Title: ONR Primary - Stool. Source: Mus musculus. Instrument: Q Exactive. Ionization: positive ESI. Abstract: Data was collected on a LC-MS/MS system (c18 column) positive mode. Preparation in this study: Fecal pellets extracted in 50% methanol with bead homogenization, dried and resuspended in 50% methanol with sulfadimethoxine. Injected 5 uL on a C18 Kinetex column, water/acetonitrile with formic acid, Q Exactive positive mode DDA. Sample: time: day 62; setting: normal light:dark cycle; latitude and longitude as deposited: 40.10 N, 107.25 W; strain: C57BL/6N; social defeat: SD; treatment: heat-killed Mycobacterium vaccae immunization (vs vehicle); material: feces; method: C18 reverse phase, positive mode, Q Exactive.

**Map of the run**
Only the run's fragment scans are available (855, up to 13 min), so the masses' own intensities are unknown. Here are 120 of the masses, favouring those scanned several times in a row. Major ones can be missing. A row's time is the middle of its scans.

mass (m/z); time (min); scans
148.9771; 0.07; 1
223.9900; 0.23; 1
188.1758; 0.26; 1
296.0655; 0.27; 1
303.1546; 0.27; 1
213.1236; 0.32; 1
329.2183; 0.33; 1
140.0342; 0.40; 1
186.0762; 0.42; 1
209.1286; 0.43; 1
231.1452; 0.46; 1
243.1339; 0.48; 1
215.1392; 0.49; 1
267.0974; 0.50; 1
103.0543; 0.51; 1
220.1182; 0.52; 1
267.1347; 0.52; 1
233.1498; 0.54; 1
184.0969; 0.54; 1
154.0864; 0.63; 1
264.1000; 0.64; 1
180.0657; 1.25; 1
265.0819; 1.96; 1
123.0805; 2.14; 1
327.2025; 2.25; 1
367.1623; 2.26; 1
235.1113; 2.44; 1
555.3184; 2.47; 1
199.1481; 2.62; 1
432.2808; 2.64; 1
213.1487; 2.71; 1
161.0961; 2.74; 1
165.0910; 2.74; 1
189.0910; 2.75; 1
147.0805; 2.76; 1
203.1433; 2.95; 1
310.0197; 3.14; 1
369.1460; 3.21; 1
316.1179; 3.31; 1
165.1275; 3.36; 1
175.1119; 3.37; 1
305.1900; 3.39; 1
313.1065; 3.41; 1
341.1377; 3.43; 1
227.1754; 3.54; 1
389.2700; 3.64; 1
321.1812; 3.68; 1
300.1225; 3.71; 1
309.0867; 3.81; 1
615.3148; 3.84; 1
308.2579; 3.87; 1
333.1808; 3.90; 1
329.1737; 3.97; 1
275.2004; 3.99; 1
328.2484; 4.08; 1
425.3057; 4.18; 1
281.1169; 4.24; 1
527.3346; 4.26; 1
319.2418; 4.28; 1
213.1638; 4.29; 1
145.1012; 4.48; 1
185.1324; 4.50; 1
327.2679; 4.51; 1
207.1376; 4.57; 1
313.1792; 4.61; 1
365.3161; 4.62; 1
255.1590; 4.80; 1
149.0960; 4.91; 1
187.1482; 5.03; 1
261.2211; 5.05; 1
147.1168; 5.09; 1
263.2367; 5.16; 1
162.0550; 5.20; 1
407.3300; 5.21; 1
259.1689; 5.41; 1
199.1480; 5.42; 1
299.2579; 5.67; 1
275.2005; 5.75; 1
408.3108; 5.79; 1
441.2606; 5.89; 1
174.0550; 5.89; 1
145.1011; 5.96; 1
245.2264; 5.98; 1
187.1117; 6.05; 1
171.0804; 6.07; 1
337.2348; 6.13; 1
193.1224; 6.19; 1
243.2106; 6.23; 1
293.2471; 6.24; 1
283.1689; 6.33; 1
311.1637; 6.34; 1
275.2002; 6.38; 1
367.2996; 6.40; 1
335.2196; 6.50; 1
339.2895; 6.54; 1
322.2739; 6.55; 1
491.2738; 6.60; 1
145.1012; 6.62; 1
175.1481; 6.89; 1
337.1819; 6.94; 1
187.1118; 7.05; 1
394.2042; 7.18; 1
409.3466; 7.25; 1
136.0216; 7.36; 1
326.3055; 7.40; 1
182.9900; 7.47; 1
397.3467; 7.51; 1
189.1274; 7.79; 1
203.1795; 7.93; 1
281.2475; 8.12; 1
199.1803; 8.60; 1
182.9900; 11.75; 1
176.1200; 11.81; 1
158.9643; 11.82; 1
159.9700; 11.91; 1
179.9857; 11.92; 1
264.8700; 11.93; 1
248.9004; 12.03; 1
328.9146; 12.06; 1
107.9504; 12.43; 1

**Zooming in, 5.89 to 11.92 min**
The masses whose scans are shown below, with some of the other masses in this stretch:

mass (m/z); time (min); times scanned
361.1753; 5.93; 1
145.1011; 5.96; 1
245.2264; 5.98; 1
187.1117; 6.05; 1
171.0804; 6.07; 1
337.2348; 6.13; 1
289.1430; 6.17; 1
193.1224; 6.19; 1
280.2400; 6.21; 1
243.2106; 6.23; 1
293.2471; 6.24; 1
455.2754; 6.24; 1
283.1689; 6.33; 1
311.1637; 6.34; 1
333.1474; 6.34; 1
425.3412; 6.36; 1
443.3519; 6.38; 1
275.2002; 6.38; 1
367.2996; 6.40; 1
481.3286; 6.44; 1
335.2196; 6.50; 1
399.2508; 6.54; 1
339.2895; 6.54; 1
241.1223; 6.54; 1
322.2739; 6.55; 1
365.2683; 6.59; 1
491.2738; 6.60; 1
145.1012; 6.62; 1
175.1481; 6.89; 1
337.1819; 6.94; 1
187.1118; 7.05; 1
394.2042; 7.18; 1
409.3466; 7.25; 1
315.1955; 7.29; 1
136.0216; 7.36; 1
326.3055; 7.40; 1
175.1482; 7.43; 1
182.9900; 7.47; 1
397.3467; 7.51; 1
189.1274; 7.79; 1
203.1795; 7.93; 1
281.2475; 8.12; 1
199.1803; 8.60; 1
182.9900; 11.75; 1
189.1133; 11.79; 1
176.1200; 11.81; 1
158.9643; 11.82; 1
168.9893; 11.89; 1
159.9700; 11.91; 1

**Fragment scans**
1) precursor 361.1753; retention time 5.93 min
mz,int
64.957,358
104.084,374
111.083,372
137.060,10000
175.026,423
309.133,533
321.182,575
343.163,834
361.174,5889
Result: Ranked ion formulas (unconfirmed): C19H25N2O5+, score 0.83. If right, neutral C19H24N2O5, [M+H]+.

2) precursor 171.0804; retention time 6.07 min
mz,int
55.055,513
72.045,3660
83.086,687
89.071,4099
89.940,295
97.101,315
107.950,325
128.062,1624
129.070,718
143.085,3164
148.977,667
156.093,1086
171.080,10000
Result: Ion formula C12H11O+; adduct and structure open.

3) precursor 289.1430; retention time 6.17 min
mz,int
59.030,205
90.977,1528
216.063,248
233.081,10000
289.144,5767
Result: Ion formula C17H21O4+; adduct and structure open. Estimated probability 0.95.
Candidates for C17H20O4 [M+H]+, with the chance of each: 0.11 CCCc1cc(=O)oc2cc(O)c3c(c12)OC(C)(C)CC3; 0.07 2,6-dimethoxy-5-methyl-3-(3-methylbut-2-enyl)chromen-4-one, COc1ccc2oc(OC)c(CC=C(C)C)c(=O)c2c1C; 0.07 CCc1cc(=O)oc2c3c(cc(OC)c12)OC(C)(C)CC3; 0.75 other
Peak assignments: 233.081 C13H13O4+ (C4H8 lost); 289.144 C17H21O4+ precursor

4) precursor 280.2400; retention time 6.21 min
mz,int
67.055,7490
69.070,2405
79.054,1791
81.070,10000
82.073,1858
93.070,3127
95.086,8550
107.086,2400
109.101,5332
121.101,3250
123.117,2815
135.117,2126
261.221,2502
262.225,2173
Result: Small ions: 135.117 C10H15+, 123.117 C9H15+, 121.101 C9H13+, 109.101 C8H13+, 107.086 C8H11+, 95.086 C7H11+, 93.070 C7H9+, 81.070 C6H9+, 79.054 C6H7+, 69.070 C5H9+, 67.055 C5H7+.

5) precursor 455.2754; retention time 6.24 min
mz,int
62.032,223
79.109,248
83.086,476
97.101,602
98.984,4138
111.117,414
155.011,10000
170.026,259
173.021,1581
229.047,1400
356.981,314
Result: C21H44O8P+; most likely C21H43O8P as [M+H]+. No structure assigned. Estimated probability 0.96. Likely class: Glycerophospholipids.
Peak assignments: 83.086 C6H11+; 97.101 C7H13+; 98.984 H4O4P+; 111.117 C8H15+; 155.011 C3H8O5P+; 173.021 C3H10O6P+; 229.047 C6H14O7P+

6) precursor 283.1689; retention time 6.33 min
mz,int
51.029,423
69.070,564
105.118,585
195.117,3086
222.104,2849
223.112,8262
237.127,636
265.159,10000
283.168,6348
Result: Ion formula C19H23O2+; adduct and structure open. Estimated probability 1.00.
Peak assignments: 69.070 C5H9+; 195.117 C15H15+ (C4H8O2 lost); 222.104 C16H14O+•; 223.112 C16H15O+ (C3H8O lost); 237.127 C17H17O+ (C2H6O lost); 265.159 C19H21O+ (H2O lost); 283.168 C19H23O2+ precursor

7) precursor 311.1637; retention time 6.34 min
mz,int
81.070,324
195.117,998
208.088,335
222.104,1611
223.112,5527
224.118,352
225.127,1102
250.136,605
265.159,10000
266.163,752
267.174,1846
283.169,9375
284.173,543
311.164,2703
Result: Ion formula C20H23O3+; adduct and structure open. Estimated probability 0.97.
Peak assignments: 195.117 C15H15+ (C5H8O3 lost); 222.104 C16H14O+•; 223.112 C16H15O+ (C4H8O2 lost); 225.127 C16H17O+ (C4H6O2 lost); 265.159 C19H21O+ (CH2O2 lost); 267.174 C19H23O+ (CO2 lost); 283.169 C19H23O2+ (CO lost); 311.164 C20H23O3+ precursor

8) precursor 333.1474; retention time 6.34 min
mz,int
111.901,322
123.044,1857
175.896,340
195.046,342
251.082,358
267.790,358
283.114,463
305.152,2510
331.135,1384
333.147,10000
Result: Ion formula C20H22NaO3+; adduct and structure open. Another ion of the same compound would help confirm this. Estimated probability 0.94.
Peak assignments: 123.044 C7H7O2+; 305.152 C19H22NaO2+ (CO lost); 333.147 C20H22NaO3+ precursor

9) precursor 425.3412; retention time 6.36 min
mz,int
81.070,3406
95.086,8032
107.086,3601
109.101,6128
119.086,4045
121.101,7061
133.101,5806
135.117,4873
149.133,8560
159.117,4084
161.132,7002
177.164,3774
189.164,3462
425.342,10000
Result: Ion formula C29H45O2+; adduct and structure open. Estimated probability 1.00.
Peak assignments: 81.070 C6H9+; 95.086 C7H11+; 107.086 C8H11+; 109.101 C8H13+; 119.086 C9H11+; 121.101 C9H13+; 133.101 C10H13+; 135.117 C10H15+; 149.133 C11H17+; 159.117 C12H15+; 161.132 C12H17+; 177.164 C13H21+; 189.164 C14H21+; 425.342 C29H45O2+ precursor

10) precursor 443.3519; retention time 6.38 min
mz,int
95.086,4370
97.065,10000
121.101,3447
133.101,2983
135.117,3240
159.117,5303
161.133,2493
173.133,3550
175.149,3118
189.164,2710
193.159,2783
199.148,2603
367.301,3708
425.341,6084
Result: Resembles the [M+H]+ spectrum of 22-Hydoxy-2-hopen-1-one (CC(C)(O)C1CCC2(C)C1CCC1(C)C2CCC2C3(C)C(=O)C=CC(C)(C)C3CCC21C, m/z 441.3727); the precursor differs by +O -CH2. (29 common, 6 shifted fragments) Ion C29H47O3+, neutral C29H46O3. Treat the relationship as a lead only.
Peak assignments: 95.086 C7H11+; 97.065 C6H9O+; 121.101 C9H13+; 133.101 C10H13+; 135.117 C10H15+; 159.117 C12H15+; 161.133 C12H17+; 173.133 C13H17+; 175.149 C13H19+; 189.164 C14H21+; 193.159 C13H21O+; 199.148 C15H19+; 367.301 C26H39O+ (C3H8O2 lost); 425.341 C29H45O2+ (H2O lost)

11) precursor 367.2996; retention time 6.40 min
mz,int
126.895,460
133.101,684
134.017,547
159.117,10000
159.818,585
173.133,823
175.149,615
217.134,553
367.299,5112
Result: Ion formula C26H39O+; adduct and structure open. Estimated probability 0.97.
Peak assignments: 133.101 C10H13+; 159.117 C12H15+; 173.133 C13H17+ (C13H22O lost); 175.149 C13H19+ (C13H20O lost); 367.299 C26H39O+ precursor

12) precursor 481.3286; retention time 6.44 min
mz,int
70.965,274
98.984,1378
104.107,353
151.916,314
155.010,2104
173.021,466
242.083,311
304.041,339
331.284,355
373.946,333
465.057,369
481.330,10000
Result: C29H46NaO4+; most likely C29H46O4 as [M+Na]+. No structure assigned. Estimated probability 0.92. Likely class: Prenol lipids. Another ion of the same compound would help confirm this.
Peak assignments: 173.021 C8H6NaO3+; 331.284 C19H39O4+ (C10H7Na lost); 481.330 C29H46NaO4+ precursor

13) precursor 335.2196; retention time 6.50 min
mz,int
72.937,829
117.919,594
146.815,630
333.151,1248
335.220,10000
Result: Ion formula C18H32NaO4+; adduct and structure open. Another ion of the same compound would help confirm this.

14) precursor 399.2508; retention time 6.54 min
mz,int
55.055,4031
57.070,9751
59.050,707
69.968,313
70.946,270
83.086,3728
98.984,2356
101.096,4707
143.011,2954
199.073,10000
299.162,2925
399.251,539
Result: Ion formula C18H40O7P+; adduct and structure open. Estimated probability 1.00. Likely class: Organic phosphoric acids and derivatives.
Peak assignments: 55.055 C4H7+; 57.070 C4H9+; 59.050 C3H7O+; 83.086 C6H11+; 98.984 H4O4P+; 101.096 C6H13O+; 143.011 C2H8O5P+; 199.073 C6H16O5P+; 299.162 C12H28O6P+ (C6H12O lost); 399.251 C18H40O7P+ precursor

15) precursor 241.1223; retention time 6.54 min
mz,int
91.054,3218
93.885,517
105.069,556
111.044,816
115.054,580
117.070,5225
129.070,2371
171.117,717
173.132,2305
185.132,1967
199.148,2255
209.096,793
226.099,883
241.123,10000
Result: Ion formula C16H17O2+; adduct and structure open. Estimated probability 1.00.
Peak assignments: 91.054 C7H7+ (C9H10O2 lost); 105.069 C8H9+ (C8H8O2 lost); 111.044 C6H7O2+ (C10H10 lost); 115.054 C9H7+ (C7H10O2 lost); 117.070 C9H9+ (C7H8O2 lost); 129.070 C10H9+ (C6H8O2 lost); 171.117 C13H15+ (C3H2O2 lost); 185.132 C14H17+ (C2O2 lost); 209.096 C15H13O+ (CH4O lost); 226.099 C15H14O2+•; 241.123 C16H17O2+ precursor

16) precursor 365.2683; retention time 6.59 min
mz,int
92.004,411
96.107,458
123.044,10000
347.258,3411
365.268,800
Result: Ion formula C22H37O4+; adduct and structure open. Estimated probability 0.97.
Peak assignments: 123.044 C7H7O2+; 347.258 C22H35O3+ (H2O lost); 365.268 C22H37O4+ precursor

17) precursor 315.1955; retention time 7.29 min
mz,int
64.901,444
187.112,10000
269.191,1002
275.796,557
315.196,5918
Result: [M+H]+ of C20H26O3; best candidate, uncertain: CC(C)c1ccc2c(c1)C(=O)CC1C(C)(C(=O)O)CCCC21C. Estimated probability 0.52. Likely class: Prenol lipids.
Candidates for C20H26O3 [M+H]+, with the chance of each: 0.52 CC(C)c1ccc2c(c1)C(=O)CC1C(C)(C(=O)O)CCCC21C; 0.04 CCc1c(C)ccc2c1C(=O)CC1C(C)(C(=O)O)CCCC21C; 0.44 other
Peak assignments: 187.112 C13H15O+ (C7H12O2 lost); 269.191 C19H25O+ (CH2O2 lost); 315.196 C20H27O3+ precursor

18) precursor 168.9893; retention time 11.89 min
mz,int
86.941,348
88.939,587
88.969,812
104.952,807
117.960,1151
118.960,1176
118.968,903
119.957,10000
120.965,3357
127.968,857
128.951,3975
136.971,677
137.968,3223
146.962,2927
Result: Reads as inorganic or metal-containing ion. Estimated probability 0.80.

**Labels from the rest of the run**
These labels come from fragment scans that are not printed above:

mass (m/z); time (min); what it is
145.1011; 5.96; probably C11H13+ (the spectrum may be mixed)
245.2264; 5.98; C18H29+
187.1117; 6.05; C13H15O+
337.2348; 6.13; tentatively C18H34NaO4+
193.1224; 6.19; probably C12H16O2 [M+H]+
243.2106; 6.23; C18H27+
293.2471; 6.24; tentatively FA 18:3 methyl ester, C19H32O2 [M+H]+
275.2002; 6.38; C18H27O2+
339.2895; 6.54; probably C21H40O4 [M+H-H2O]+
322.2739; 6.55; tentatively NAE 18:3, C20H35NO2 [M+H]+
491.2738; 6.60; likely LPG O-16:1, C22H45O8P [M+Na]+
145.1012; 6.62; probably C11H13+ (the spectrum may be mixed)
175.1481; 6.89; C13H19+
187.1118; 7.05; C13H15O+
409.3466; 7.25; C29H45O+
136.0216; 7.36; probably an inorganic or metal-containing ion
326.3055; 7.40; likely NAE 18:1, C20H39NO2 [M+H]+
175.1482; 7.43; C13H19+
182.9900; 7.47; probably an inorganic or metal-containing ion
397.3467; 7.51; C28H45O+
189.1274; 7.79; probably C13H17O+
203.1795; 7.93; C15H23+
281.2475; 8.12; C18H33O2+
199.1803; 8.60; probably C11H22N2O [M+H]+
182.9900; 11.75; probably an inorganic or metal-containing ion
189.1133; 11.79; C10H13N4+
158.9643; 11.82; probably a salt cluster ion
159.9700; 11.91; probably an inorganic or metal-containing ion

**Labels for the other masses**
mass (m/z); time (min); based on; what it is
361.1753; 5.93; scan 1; unlabelled
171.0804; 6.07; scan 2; probably C12H11O+
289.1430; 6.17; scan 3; C17H21O4+
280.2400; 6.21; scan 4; unlabelled
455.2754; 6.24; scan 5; probably C21H43O8P [M+H]+
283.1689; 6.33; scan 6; C19H23O2+
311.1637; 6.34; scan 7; C20H23O3+
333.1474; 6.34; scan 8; probably C20H22NaO3+
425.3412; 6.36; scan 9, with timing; probably [M+H-H2O]+ of the molecule that gives 443.3519 (C29H46O3)
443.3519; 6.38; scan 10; probably C29H46O3 [M+H]+
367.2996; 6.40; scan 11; C26H39O+
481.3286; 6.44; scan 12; probably C29H46O4 [M+Na]+
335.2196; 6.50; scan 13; probably C18H32NaO4+
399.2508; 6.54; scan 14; C18H40O7P+
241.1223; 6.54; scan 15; C16H17O2+
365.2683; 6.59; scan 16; C22H37O4+
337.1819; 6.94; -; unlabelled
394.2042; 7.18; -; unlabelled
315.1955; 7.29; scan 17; tentatively CC(C)c1ccc2c(c1)C(=O)CC1C(C)(C(=O)O)CCCC21C, C20H26O3 [M+H]+
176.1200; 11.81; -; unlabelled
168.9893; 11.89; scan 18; probably an inorganic or metal-containing ion

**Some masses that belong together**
- At 6.38 min, 2 masses probably come from one molecule, C29H46O3: 443.3519 [M+H]+ and 425.3412 [M+H-H2O]+.